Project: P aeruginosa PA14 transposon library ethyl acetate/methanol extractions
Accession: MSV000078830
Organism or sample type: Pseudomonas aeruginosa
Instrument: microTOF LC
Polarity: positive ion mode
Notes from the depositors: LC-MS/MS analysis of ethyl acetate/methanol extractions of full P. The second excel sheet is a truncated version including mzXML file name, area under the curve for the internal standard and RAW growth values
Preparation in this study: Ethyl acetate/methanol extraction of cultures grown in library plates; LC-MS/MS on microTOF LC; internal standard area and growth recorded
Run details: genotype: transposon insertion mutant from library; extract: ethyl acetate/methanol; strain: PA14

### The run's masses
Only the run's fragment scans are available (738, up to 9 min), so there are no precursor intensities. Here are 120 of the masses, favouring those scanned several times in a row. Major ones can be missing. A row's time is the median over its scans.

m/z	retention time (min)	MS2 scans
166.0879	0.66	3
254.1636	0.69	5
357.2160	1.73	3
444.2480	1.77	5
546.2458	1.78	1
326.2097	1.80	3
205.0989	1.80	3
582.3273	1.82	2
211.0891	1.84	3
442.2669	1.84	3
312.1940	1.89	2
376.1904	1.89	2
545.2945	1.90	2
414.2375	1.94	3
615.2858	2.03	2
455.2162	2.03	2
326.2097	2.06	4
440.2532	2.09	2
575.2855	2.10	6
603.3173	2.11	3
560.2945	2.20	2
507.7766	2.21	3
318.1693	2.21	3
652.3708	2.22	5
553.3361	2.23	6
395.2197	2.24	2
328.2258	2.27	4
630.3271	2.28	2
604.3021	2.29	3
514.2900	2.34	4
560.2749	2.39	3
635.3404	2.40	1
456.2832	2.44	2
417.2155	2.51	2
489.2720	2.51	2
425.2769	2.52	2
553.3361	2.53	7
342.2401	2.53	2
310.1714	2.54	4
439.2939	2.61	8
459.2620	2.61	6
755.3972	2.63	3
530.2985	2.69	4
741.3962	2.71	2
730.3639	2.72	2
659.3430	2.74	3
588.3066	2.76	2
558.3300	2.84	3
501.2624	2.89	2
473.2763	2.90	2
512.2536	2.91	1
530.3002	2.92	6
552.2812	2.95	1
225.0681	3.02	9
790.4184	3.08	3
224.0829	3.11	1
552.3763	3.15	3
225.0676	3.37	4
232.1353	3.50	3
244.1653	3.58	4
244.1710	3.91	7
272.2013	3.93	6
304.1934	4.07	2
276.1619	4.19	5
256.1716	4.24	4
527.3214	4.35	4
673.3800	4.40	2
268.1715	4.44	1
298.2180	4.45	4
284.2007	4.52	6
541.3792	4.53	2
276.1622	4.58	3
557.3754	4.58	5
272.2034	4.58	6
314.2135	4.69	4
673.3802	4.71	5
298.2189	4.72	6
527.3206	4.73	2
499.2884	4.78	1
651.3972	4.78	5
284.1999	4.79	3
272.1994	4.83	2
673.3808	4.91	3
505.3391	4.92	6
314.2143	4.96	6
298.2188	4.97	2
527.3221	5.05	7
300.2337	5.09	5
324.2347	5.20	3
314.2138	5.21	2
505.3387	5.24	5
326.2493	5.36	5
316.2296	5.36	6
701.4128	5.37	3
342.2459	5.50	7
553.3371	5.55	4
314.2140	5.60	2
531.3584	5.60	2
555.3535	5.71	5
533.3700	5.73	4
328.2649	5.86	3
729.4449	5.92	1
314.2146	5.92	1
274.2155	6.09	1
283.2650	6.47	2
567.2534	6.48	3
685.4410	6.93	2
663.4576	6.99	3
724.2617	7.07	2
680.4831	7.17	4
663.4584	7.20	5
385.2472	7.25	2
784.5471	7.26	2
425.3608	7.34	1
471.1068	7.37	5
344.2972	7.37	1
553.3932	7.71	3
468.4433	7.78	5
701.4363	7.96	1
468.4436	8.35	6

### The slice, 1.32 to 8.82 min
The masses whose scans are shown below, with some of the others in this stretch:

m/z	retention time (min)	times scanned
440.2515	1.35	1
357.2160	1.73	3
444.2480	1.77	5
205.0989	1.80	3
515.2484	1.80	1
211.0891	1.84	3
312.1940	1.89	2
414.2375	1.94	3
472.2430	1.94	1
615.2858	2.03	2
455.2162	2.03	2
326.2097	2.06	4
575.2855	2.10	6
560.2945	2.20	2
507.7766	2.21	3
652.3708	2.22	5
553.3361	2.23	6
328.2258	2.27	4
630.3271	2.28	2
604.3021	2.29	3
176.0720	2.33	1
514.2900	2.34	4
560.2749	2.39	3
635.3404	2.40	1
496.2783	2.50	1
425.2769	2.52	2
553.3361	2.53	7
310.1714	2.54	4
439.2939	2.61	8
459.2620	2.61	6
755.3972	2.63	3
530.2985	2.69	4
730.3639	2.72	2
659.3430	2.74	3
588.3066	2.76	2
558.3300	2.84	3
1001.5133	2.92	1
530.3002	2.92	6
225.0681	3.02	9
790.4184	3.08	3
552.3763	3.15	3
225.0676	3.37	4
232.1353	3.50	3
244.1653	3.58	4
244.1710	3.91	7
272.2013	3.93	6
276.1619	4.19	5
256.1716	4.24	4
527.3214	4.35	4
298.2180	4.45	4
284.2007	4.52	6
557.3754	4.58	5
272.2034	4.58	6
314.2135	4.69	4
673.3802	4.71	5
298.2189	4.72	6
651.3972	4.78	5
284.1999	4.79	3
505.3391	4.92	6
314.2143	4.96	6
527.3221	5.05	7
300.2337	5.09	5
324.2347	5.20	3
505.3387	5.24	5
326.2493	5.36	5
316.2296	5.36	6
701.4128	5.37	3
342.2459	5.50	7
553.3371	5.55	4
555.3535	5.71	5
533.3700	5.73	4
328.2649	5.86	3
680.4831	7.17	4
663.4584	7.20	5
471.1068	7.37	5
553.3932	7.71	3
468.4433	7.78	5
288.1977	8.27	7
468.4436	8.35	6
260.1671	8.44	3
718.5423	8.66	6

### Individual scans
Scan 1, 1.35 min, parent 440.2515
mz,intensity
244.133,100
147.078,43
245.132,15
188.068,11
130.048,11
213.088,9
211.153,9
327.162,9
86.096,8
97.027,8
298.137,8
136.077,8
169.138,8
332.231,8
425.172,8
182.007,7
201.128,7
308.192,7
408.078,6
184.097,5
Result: Ion C20H34N5O6+, likely [M+H]+ of C20H33N5O6; structure open. Confidence 0.91.
Fragment ions:
86.096 C5H12N+
136.077 C8H10NO+
182.007 C7H4NO5+
184.097 C9H14NO3+
188.068 C6H10N3O4+
201.128 C14H17O+
211.153 C10H19N4O+
213.088 C9H13N2O4+
244.133 C15H18NO2+
298.137 C13H20N3O5+
308.192 C11H26N5O5+
Candidates for C20H33N5O6 [M+H]+, with the chance of each:
CC(C)C(NC(=O)C1CCCN1)C(=O)N1CCCC1C(=O)NC(CCC(N)=O)C(=O)O (in silico), p=0.24
other, p=0.76

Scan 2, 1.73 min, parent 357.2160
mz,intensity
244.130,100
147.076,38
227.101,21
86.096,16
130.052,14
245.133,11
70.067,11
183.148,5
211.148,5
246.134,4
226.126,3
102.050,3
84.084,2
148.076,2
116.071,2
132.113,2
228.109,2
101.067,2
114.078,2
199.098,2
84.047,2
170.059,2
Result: Ion C16H29N4O5+, likely [M+H]+ of C16H28N4O5; structure open. Confidence 0.96.
Fragment ions:
70.067 C4H8N+
86.096 C5H12N+
147.076 C5H11N2O3+
183.148 C10H19N2O+
227.101 C10H15N2O4+
Candidates for C16H28N4O5 [M+H]+, with the chance of each:
Ile-Pro-Gln, CCC(C)C(N)C(=O)N1CCCC1C(=O)NC(CCC(N)=O)C(=O)O, p=0.12
Leu-Pro-Gln, CC(C)CC(N)C(=O)N1CCCC1C(=O)NC(CCC(N)=O)C(=O)O, p=0.08
other, p=0.80

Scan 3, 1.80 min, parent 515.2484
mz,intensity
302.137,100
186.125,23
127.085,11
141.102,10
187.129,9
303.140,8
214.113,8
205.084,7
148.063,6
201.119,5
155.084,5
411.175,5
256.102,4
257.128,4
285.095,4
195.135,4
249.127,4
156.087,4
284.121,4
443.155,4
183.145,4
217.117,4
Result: Ion C21H35N6O9+, likely [M+H]+ of C21H34N6O9; structure open. Confidence 0.94. Class: Carboxylic acids and derivatives.
Fragment ions:
141.102 C7H13N2O+
148.063 C6H6N5+
155.084 C12H11+
186.125 C8H16N3O2+
257.128 C15H17N2O2+
Candidates for C21H34N6O9 [M+H]+, with the chance of each:
CC(C)C(NC(=O)C(N)CC(N)=O)C(=O)N1CCCC1C(=O)NCC(=O)NC(CCC(=O)O)C(=O)O (in silico), p=0.21
other, p=0.79

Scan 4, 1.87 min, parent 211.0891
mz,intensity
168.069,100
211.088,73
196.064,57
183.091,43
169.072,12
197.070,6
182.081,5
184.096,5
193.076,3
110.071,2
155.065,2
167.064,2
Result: Pyocyanin, C[n+]1c2ccccc2nc2c([O-])cccc21; C13H10N2O, [M+H]+. No standard was run. Confidence 0.90. Class: Diazanaphthalenes.
Fragment ions:
183.091 C12H11N2+
211.088 C13H11N2O+ precursor
Candidates for C13H10N2O [M+H]+, with the chance of each:
Pyocyanin, C[n+]1c2ccccc2nc2c([O-])cccc21, p=0.90
other, p=0.10

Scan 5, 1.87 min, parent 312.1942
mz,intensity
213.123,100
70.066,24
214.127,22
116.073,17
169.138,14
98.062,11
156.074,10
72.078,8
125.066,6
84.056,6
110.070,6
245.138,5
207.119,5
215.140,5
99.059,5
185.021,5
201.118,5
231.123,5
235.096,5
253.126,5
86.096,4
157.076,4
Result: [M+H]+ of C15H25N3O4: Val-pro-pro, CC(C)C(N)C(=O)N1CCCC1C(=O)N1CCCC1C(=O)O, or an isomer much like it. Confidence 0.94.
Fragment ions:
70.066 C4H8N+
84.056 C3H6N3+
86.096 C5H12N+
98.062 C5H8NO+
110.070 C5H8N3+
213.123 C10H17N2O3+
215.140 C10H19N2O3+

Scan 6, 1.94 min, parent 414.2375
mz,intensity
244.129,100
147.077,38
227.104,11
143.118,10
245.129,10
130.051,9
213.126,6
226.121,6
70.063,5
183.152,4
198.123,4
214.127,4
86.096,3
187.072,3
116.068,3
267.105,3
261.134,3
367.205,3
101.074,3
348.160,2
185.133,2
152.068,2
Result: Ion C18H32N5O6+, likely [M+H]+ of C18H31N5O6; structure open. Confidence 0.96.
Fragment ions:
130.051 C5H8NO3+
143.118 C7H15N2O+
147.077 C5H11N2O3+
227.104 C10H15N2O4+
244.129 C10H18N3O4+
Candidates for C18H31N5O6 [M+H]+, with the chance of each:
CCC(C)C(NC(=O)CN)C(=O)N1CCCC1C(=O)NC(CCC(N)=O)C(=O)O (in silico), p=0.11
CC(C)CC(NC(=O)CN)C(=O)N1CCCC1C(=O)NC(CCC(N)=O)C(=O)O (in silico), p=0.05
other, p=0.84

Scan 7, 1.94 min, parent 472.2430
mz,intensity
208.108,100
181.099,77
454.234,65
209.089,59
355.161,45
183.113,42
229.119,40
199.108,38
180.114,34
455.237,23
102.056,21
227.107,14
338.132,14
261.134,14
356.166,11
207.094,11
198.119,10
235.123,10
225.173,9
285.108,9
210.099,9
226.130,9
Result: Ion C20H34N5O8+, likely [M+H]+ of C20H33N5O8; structure open. Confidence 0.94.
Fragment ions:
102.056 C4H8NO2+
180.114 C9H14N3O+
183.113 C9H15N2O2+
199.108 C9H15N2O3+
208.108 C10H14N3O2+
209.089 C5H13N4O5+
225.173 C11H21N4O+
227.107 C15H15O2+
229.119 C10H17N2O4+
235.123 C16H15N2+
285.108 C12H17N2O6+
355.161 C15H23N4O6+
454.234 C20H32N5O7+
Candidates for C20H33N5O8 [M+H]+, with the chance of each:
CC(C)C(NC(=O)C(CCC(=O)O)NC(=O)C1CCCN1C(=O)C(N)CCC(N)=O)C(=O)O (in silico), p=0.17
other, p=0.83

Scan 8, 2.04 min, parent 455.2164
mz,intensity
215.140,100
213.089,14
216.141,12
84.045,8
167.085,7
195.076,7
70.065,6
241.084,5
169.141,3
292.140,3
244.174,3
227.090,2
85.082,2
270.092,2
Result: Ion formula C20H31N4O8+; adduct and structure open. Confidence 0.99. Class: Polypeptides.
Fragment ions:
70.065 C4H8N+
84.045 C4H6NO+
167.085 C13H11+
195.076 C9H11N2O3+
215.140 C10H19N2O3+

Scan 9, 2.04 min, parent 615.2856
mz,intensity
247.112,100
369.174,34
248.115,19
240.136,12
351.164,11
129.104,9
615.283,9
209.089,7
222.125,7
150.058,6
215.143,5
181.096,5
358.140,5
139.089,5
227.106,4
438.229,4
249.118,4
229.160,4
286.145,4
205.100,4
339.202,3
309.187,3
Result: Ion C26H43N6O9S+, likely [M+H]+ of C26H42N6O9S; structure open. Confidence 0.95.
Fragment ions:
150.058 C5H12NO2S+
181.096 C9H13N2O2+
215.143 C15H19O+
615.283 C26H43N6O9S+ precursor
Candidates for C26H42N6O9S [M+H]+, with the chance of each:
CSCCC(NC(=O)C1CCCN1C(=O)C(CCC(=O)O)NC(=O)C(CCCCN)NC(=O)C1CCC(=O)N1)C(=O)O (in silico), p=0.22
other, p=0.78

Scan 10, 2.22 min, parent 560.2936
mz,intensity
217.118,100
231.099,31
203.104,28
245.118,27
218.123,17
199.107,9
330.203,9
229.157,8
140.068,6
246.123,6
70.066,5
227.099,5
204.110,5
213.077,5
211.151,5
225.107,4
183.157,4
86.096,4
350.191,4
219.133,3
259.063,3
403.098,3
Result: Ion C24H42N5O10+, likely [M+H]+ of C24H41N5O10; structure open. Confidence 0.93. Class: Polypeptides.
Fragment ions:
70.066 C4H8N+
199.107 C9H15N2O3+
203.104 C8H15N2O4+
217.118 C9H17N2O4+
225.107 C7H17N2O6+
227.099 C5H15N4O6+
229.157 C16H21O+
231.099 C9H15N2O5+
245.118 C15H17O3+
Candidates for C24H41N5O10 [M+H]+, with the chance of each:
CCC(C)C(NC(=O)C(CCC(=O)O)NC(=O)C(N)C(C)O)C(=O)N1CCCC1C(=O)NC(C(=O)O)C(C)O (in silico), p=0.10
CC(C)CC(NC(=O)C(CCC(=O)O)NC(=O)C(N)C(C)O)C(=O)N1CCCC1C(=O)NC(C(=O)O)C(C)O (in silico), p=0.04
other, p=0.86

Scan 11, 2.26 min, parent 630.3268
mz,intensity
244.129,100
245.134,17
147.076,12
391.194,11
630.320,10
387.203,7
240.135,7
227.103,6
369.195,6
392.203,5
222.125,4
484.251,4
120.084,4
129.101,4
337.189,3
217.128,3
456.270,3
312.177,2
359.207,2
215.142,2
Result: Ion C30H44N7O8+, likely [M+H]+ of C30H43N7O8; structure open. Confidence 0.97. Class: Polypeptides.
Fragment ions:
147.076 C5H11N2O3+
222.125 C11H16N3O2+
630.320 C30H44N7O8+ precursor
Candidates for C30H43N7O8 [M+H]+, with the chance of each:
NCCCCC(NC(=O)C1CCC(=O)N1)C(=O)NC(Cc1ccccc1)C(=O)N1CCCC1C(=O)NC(CCC(N)=O)C(=O)O (in silico), p=0.22
other, p=0.78

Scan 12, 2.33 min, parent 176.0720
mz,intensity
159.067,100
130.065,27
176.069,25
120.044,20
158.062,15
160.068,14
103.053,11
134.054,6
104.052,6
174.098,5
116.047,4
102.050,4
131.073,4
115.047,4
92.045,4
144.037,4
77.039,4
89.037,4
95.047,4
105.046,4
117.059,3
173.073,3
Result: Ion C10H10NO2+, likely [M+H]+ of C10H9NO2; structure open. Confidence 0.94.
Fragment ions:
103.053 C8H7+
120.044 C7H6NO+
130.065 C9H8N+
176.069 C10H10NO2+ precursor
Candidates for C10H9NO2 [M+H]+, with the chance of each:
Cc1cc(O)c2ccccc2[n+]1[O-] (in silico), p=0.18
other, p=0.82

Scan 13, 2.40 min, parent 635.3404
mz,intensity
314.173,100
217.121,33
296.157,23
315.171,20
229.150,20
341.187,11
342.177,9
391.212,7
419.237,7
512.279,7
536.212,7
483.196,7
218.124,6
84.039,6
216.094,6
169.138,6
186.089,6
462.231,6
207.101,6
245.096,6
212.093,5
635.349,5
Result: Ion formula C30H47N6O9+; adduct and structure open. This ion alone may not settle the call. Confidence 0.95.
Fragment ions:
512.279 C28H38N3O6+

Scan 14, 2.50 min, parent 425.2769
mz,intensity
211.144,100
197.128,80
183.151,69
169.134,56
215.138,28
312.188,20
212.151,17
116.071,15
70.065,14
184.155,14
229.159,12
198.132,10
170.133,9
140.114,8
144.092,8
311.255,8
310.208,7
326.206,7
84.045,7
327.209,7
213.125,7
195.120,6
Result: Ion C21H37N4O5+, likely [M+H]+ of C21H36N4O5; structure open. Confidence 0.95.
Fragment ions:
70.065 C4H8N+
84.045 C4H6NO+
116.071 C5H10NO2+
169.134 C9H17N2O+
183.151 C10H19N2O+
197.128 C10H17N2O2+
211.144 C11H19N2O2+
215.138 C10H19N2O3+
229.159 C16H21O+
311.255 C19H35O3+
312.188 C15H26N3O4+
326.206 C16H28N3O4+
327.209 C20H27N2O2+
Candidates for C21H36N4O5 [M+H]+, with the chance of each:
CC(C)CC(N)C(=O)N1CCCC1C(=O)NC(C(=O)N1CCCC1C(=O)O)C(C)C (in silico), p=0.14
CCC(C)C(N)C(=O)N1CCCC1C(=O)NC(C(=O)N1CCCC1C(=O)O)C(C)C (in silico), p=0.04
other, p=0.82

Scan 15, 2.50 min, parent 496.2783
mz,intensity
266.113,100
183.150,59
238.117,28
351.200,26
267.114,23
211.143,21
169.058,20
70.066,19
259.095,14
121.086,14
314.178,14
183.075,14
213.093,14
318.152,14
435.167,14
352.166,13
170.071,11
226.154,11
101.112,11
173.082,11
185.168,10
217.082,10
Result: Ion formula C23H38N5O7+; adduct and structure open. This ion alone may not settle the call. Confidence 0.94.
Fragment ions:
70.066 C4H8N+
121.086 C5H13O3+
170.071 C10H8N3+
183.075 C8H11N2O3+
183.150 C10H19N2O+
211.143 C11H19N2O2+
213.093 C14H13O2+
217.082 C8H13N2O5+
226.154 C11H20N3O2+
266.113 C12H16N3O4+
352.166 C20H22N3O3+

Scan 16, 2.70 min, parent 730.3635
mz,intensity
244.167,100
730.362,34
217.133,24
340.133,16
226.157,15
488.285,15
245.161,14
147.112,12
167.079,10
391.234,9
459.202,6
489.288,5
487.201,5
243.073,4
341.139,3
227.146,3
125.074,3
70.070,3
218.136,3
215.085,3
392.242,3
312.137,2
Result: Ion C35H52N7O8S+, likely [M+H]+ of C35H51N7O8S; structure open. Confidence 0.97. Class: Polypeptides.
Fragment ions:
147.112 C6H15N2O2+
217.133 C13H17N2O+
245.161 C10H21N4O3+
730.362 C35H52N7O8S+ precursor
Candidates for C35H51N7O8S [M+H]+, with the chance of each:
CSCCC(NC(=O)C1CCC(=O)N1)C(=O)N1CCCC1C(=O)NC(Cc1ccccc1)C(=O)N1CCCC1C(=O)NC(CCCCN)C(=O)O (in silico), p=0.22
other, p=0.78

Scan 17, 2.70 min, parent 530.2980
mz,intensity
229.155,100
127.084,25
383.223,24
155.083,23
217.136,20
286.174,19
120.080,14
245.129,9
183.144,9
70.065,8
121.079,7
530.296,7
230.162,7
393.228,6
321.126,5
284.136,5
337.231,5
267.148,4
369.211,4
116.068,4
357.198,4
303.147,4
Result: Ion C27H40N5O6+, likely [M+H]+ of C27H39N5O6; structure open. Confidence 0.94.
Fragment ions:
70.065 C4H8N+
120.080 C8H10N+
155.083 C7H11N2O2+
229.155 C11H21N2O3+
230.162 C9H20N5O2+
245.129 C14H17N2O2+
303.147 C15H19N4O3+
530.296 C27H40N5O6+ precursor
Candidates for C27H39N5O6 [M+H]+, with the chance of each:
CCC(C)C(NC(=O)C1CCCN1C(=O)CNC(=O)C1CCCN1C(=O)C(N)Cc1ccccc1)C(=O)O, p=0.38
CC(C)CC(NC(=O)C1CCCN1C(=O)CNC(=O)C1CCCN1C(=O)C(N)Cc1ccccc1)C(=O)O (in silico), p=0.12
other, p=0.50

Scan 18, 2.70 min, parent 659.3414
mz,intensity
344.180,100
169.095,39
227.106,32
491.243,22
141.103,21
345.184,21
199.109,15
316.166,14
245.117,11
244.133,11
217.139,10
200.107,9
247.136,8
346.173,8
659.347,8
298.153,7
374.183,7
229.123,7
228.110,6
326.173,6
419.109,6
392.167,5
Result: Ion C32H47N6O9+, likely [M+H]+ of C32H46N6O9; structure open. Confidence 0.92. Class: Carboxylic acids and derivatives.
Fragment ions:
141.103 C7H13N2O+
199.109 C9H15N2O3+
200.107 C13H14NO+
217.139 C7H17N6O2+
244.133 C15H18NO2+
419.109 C19H19N2O9+
659.347 C32H47N6O9+ precursor
Candidates for C32H46N6O9 [M+H]+, with the chance of each:
CC(N)C(=O)N1CCCC1C(=O)NC(Cc1ccccc1)C(=O)N1CCCC1C(=O)NC(CCC(=O)O)C(=O)NC(C(=O)O)C(C)C (in silico), p=0.22
other, p=0.78

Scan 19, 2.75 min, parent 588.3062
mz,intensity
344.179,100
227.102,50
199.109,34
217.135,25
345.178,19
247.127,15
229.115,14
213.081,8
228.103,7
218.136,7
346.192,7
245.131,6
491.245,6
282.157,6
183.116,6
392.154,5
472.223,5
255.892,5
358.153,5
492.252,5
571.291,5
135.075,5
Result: Ion C29H42N5O8+, likely [M+H]+ of C29H41N5O8; structure open. Confidence 0.93.
Fragment ions:
183.116 C14H15+
199.109 C9H15N2O3+
213.081 C4H13N4O6+
217.135 C13H17N2O+
227.102 C10H15N2O4+
229.115 C5H17N4O6+
247.127 C10H19N2O5+
392.154 C17H22N5O6+
491.245 C24H35N4O7+
492.252 C28H34N3O5+
Candidates for C29H41N5O8 [M+H]+, with the chance of each:
CC(C)C(NC(=O)C(CCC(=O)O)NC(=O)C1CCCN1C(=O)C(Cc1ccccc1)NC(=O)C1CCCN1)C(=O)O (in silico), p=0.18
CC(C)C(NC(=O)C(CCC(=O)O)NC(=O)C1CCCN1C(=O)C1CCCN1C(=O)C(N)Cc1ccccc1)C(=O)O (in silico), p=0.03
other, p=0.79

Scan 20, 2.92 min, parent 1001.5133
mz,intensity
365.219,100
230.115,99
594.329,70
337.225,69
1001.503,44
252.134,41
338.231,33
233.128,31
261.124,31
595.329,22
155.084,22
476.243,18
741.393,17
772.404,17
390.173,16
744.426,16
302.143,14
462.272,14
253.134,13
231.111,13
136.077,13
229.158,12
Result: Ion C50H69N10O12+, likely [M+H]+ of C50H68N10O12; structure open. Confidence 0.95.
Fragment ions:
136.077 C8H10NO+
155.084 C12H11+
229.158 C16H21O+
1001.503 C50H69N10O12+ precursor
Candidates for C50H68N10O12 [M+H]+, with the chance of each:
CCC(C)C(NC(=O)C1CCCN1C(=O)CNC(=O)C1CCCN1C(=O)C(Cc1ccccc1)NC(=O)C1CCCN1C(=O)C(N)Cc1ccc(O)cc1)C(=O)N1CCCC1C(=O)NC(CC(N)=O)C(=O)O, p=0.48
other, p=0.52

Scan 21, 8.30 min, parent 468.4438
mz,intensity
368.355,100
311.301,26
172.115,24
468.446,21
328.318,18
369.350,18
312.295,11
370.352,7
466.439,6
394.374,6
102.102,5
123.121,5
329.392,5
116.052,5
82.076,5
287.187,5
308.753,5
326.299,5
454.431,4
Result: Tentatively CCCCCCCCCCCCCCCCCC(=O)OCCN1C(C)(C)CC(O)CC1(C)C or a related isomer (C29H57NO3, [M+H]+). Confidence 0.66. Class: Fatty Acyls. A better scan would help confirm this.
Fragment ions:
328.318 C20H42NO2+
368.355 C23H46NO2+
369.350 C27H45+
454.431 C28H56NO3+

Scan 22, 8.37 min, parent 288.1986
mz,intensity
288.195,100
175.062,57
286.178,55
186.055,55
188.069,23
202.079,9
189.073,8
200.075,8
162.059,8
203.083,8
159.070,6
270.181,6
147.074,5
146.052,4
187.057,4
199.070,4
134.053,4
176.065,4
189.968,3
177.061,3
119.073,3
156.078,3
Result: Ion formula probably C18H26NO2+. A better scan would help confirm this.

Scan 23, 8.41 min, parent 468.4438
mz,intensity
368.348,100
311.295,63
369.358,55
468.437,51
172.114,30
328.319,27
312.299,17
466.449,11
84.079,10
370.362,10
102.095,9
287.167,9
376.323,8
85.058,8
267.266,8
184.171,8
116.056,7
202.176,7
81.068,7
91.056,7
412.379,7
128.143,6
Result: Tentatively CCCCCCCCCCCCCCCCCC(=O)OCCN1C(C)(C)CC(O)CC1(C)C or a related isomer (C29H57NO3, [M+H]+). Confidence 0.61.
Fragment ions:
84.079 C5H10N+
128.143 C8H18N+
184.171 C11H22NO+
267.266 C18H35O+
311.295 C20H39O2+
328.319 C20H42NO2+
412.379 C25H50NO3+
468.437 C29H58NO3+ precursor

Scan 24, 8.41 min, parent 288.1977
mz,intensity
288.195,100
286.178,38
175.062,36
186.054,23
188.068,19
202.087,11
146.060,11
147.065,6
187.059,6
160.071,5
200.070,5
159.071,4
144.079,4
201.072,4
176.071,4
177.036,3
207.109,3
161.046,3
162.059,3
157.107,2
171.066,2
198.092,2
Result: Probably not a sample metabolite as such: calcium adduct ion, CaC17H30N+. Confidence 0.56.

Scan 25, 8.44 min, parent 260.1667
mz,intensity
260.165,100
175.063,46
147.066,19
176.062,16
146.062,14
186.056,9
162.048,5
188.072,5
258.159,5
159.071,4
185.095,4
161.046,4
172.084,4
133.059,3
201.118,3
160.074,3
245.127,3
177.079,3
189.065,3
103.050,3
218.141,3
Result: Ion C16H22NO2+, likely [M+H]+ of C16H21NO2; structure open. Confidence 0.75.
Fragment ions:
185.095 C13H13O+
188.072 C11H10NO2+
Candidates for C16H21NO2 [M+H]+, with the chance of each:
2-heptyl-3-hydroxy-4(1H)-Quinolone, CCCCCCCc1nc2ccccc2c(O)c1O, p=0.37
other, p=0.63

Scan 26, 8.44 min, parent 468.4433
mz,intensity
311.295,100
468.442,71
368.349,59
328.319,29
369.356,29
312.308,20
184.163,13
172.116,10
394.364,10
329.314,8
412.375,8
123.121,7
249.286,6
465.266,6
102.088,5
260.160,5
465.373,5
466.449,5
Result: Ion formula probably C29H58NO3+. A better scan would help confirm this. Confidence 0.77.
Fragment ions:
311.295 C20H39O2+
328.319 C20H42NO2+
368.349 C23H46NO2+
394.364 C25H48NO2+
412.375 C25H50NO3+
468.442 C29H58NO3+ precursor

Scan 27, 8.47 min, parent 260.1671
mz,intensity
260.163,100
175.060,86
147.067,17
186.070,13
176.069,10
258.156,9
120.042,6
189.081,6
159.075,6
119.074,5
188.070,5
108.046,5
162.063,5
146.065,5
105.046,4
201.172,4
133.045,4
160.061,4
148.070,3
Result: [M+H]+ of C16H21NO2; best candidate, uncertain: 2-heptyl-3-hydroxy-4(1H)-Quinolone, CCCCCCCc1nc2ccccc2c(O)c1O.

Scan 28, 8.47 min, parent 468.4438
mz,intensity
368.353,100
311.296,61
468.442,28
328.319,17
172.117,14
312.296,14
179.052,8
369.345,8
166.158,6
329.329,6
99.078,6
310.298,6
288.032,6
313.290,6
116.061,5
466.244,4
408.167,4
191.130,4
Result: Tentatively CCCCCCCCCCCCCCCCCC(=O)OCCN1C(C)(C)CC(O)CC1(C)C or a related isomer (C29H57NO3, [M+H]+). Confidence 0.60.
Fragment ions:
166.158 C11H20N+
311.296 C20H39O2+
328.319 C20H42NO2+
368.353 C23H46NO2+
468.442 C29H58NO3+ precursor

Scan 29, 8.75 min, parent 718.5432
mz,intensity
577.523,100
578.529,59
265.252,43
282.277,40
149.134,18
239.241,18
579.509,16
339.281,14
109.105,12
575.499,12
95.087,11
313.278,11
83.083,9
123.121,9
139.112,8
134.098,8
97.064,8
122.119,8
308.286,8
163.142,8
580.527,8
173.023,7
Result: Ion C39H77NO8P+, likely [M+H]+ of C39H76NO8P; structure open. Confidence 0.96.
Fragment ions:
95.087 C7H11+
97.064 C6H9O+
139.112 C9H15O+
265.252 C18H33O+
282.277 C18H36NO+
577.523 C37H69O4+
578.529 C33H73NO4P+
579.509 C33H72O5P+

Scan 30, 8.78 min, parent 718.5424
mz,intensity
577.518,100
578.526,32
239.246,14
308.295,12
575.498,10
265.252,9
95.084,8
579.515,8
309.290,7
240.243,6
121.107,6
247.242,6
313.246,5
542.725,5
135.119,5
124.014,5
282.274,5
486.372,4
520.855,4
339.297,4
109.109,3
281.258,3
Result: Ion formula probably C39H77NO8P+. A better scan would help confirm this. Confidence 0.67.
Fragment ions:
95.084 C7H11+
247.242 C18H31+
265.252 C18H33O+
308.295 C20H38NO+
577.518 C37H69O4+
578.526 C33H73NO4P+
579.515 C33H72O5P+

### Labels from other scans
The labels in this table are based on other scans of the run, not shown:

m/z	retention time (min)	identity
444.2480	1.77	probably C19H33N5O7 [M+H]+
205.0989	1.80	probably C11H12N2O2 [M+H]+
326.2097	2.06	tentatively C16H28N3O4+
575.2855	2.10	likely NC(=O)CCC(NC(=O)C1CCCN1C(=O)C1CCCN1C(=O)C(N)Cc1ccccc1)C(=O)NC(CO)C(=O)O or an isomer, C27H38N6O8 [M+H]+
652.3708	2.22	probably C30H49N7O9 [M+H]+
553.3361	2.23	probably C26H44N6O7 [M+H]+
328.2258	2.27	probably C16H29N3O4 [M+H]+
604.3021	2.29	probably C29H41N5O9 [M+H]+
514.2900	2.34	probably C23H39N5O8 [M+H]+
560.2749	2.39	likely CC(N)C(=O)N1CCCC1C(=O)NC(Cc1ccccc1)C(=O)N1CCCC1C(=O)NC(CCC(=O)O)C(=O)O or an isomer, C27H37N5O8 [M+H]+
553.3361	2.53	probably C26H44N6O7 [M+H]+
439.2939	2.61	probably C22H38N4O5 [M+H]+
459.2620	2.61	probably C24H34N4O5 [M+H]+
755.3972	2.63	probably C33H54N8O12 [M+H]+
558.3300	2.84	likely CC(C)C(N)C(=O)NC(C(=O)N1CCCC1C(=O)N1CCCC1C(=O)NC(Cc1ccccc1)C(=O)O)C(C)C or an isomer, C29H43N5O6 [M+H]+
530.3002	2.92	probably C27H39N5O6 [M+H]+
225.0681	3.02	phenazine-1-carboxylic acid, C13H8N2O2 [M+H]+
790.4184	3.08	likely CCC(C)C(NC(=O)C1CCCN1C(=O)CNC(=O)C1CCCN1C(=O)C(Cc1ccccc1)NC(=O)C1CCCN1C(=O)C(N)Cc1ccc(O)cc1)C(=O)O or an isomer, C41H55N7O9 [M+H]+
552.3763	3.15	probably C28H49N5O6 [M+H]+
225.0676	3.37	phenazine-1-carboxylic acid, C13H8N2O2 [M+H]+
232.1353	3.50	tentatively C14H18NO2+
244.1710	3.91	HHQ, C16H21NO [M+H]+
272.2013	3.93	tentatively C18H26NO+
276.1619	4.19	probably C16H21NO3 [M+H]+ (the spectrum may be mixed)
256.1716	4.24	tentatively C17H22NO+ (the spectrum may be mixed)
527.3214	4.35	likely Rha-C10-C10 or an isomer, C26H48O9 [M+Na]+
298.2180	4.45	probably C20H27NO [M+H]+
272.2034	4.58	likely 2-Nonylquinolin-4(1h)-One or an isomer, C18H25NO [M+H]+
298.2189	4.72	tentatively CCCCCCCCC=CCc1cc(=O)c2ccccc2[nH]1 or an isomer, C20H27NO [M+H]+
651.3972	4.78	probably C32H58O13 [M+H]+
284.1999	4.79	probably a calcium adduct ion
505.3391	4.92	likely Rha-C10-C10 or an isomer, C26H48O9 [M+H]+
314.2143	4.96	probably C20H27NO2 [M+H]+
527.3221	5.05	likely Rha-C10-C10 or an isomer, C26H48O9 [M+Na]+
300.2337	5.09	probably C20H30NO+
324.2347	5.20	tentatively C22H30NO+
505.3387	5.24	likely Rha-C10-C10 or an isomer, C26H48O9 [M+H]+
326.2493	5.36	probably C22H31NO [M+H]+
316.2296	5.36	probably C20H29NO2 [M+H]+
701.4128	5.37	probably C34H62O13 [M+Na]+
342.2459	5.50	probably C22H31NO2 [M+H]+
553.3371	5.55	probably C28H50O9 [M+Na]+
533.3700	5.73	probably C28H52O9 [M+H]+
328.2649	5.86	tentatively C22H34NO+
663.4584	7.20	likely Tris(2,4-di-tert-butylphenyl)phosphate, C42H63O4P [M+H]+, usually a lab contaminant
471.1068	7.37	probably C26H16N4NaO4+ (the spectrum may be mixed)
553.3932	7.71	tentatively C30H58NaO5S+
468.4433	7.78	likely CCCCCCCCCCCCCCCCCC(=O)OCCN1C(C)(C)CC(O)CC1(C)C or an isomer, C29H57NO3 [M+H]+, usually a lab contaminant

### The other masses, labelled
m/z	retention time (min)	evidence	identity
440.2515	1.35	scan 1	probably C20H33N5O6 [M+H]+
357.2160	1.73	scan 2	probably C16H28N4O5 [M+H]+
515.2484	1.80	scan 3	probably C21H34N6O9 [M+H]+
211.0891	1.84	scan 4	Pyocyanin, C13H10N2O [M+H]+
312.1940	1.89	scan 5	Val-pro-pro or an isomer, C15H25N3O4 [M+H]+
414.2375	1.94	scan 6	probably C18H31N5O6 [M+H]+
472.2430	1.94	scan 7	probably C20H33N5O8 [M+H]+
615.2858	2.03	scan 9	probably C26H42N6O9S [M+H]+
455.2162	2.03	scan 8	C20H31N4O8+
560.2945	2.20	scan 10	probably C24H41N5O10 [M+H]+
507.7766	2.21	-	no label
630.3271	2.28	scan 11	probably C30H43N7O8 [M+H]+
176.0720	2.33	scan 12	probably C10H9NO2 [M+H]+
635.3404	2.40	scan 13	probably C30H47N6O9+
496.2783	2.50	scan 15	probably C23H38N5O7+
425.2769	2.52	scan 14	probably C21H36N4O5 [M+H]+
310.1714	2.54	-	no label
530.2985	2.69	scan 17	probably C27H39N5O6 [M+H]+
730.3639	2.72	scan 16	probably C35H51N7O8S [M+H]+
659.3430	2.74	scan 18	probably C32H46N6O9 [M+H]+
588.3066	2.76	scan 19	probably C29H41N5O8 [M+H]+
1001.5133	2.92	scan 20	probably C50H68N10O12 [M+H]+
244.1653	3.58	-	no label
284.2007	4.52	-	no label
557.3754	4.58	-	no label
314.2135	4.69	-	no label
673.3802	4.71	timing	probably [M+Na]+ of the molecule that gives 651.3972 (C32H58O13)
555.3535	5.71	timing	probably [M+Na]+ of the molecule that gives 533.3700 (C28H52O9)
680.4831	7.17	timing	probably [M+NH4]+ of the molecule that gives 663.4584 (likely Tris(2,4-di-tert-butylphenyl)phosphate), usually a lab contaminant
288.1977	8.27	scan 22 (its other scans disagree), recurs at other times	tentatively C18H26NO2+ (perhaps background, or a peak's tail)
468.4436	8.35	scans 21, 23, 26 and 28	tentatively CCCCCCCCCCCCCCCCCC(=O)OCCN1C(C)(C)CC(O)CC1(C)C or an isomer, C29H57NO3 [M+H]+, usually a lab contaminant
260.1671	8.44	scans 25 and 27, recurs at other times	tentatively 2-heptyl-3-hydroxy-4(1H)-Quinolone, C16H21NO2 [M+H]+ (perhaps background, or a peak's tail)
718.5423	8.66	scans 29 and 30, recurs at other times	probably C39H76NO8P [M+H]+ (perhaps background, or a peak's tail)

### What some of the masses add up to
- At 4.78 min, 2 masses probably come from one molecule, C32H58O13: 651.3972 [M+H]+ and 673.3802 [M+Na]+.
- At 5.73 min, 2 masses probably come from one molecule, C28H52O9: 533.3700 [M+H]+ and 555.3535 [M+Na]+.
- At 7.20 min, 2 masses probably come from one molecule, likely Tris(2,4-di-tert-butylphenyl)phosphate (C42H63O4P), usually a lab contaminant: 663.4584 [M+H]+ and 680.4831 [M+NH4]+.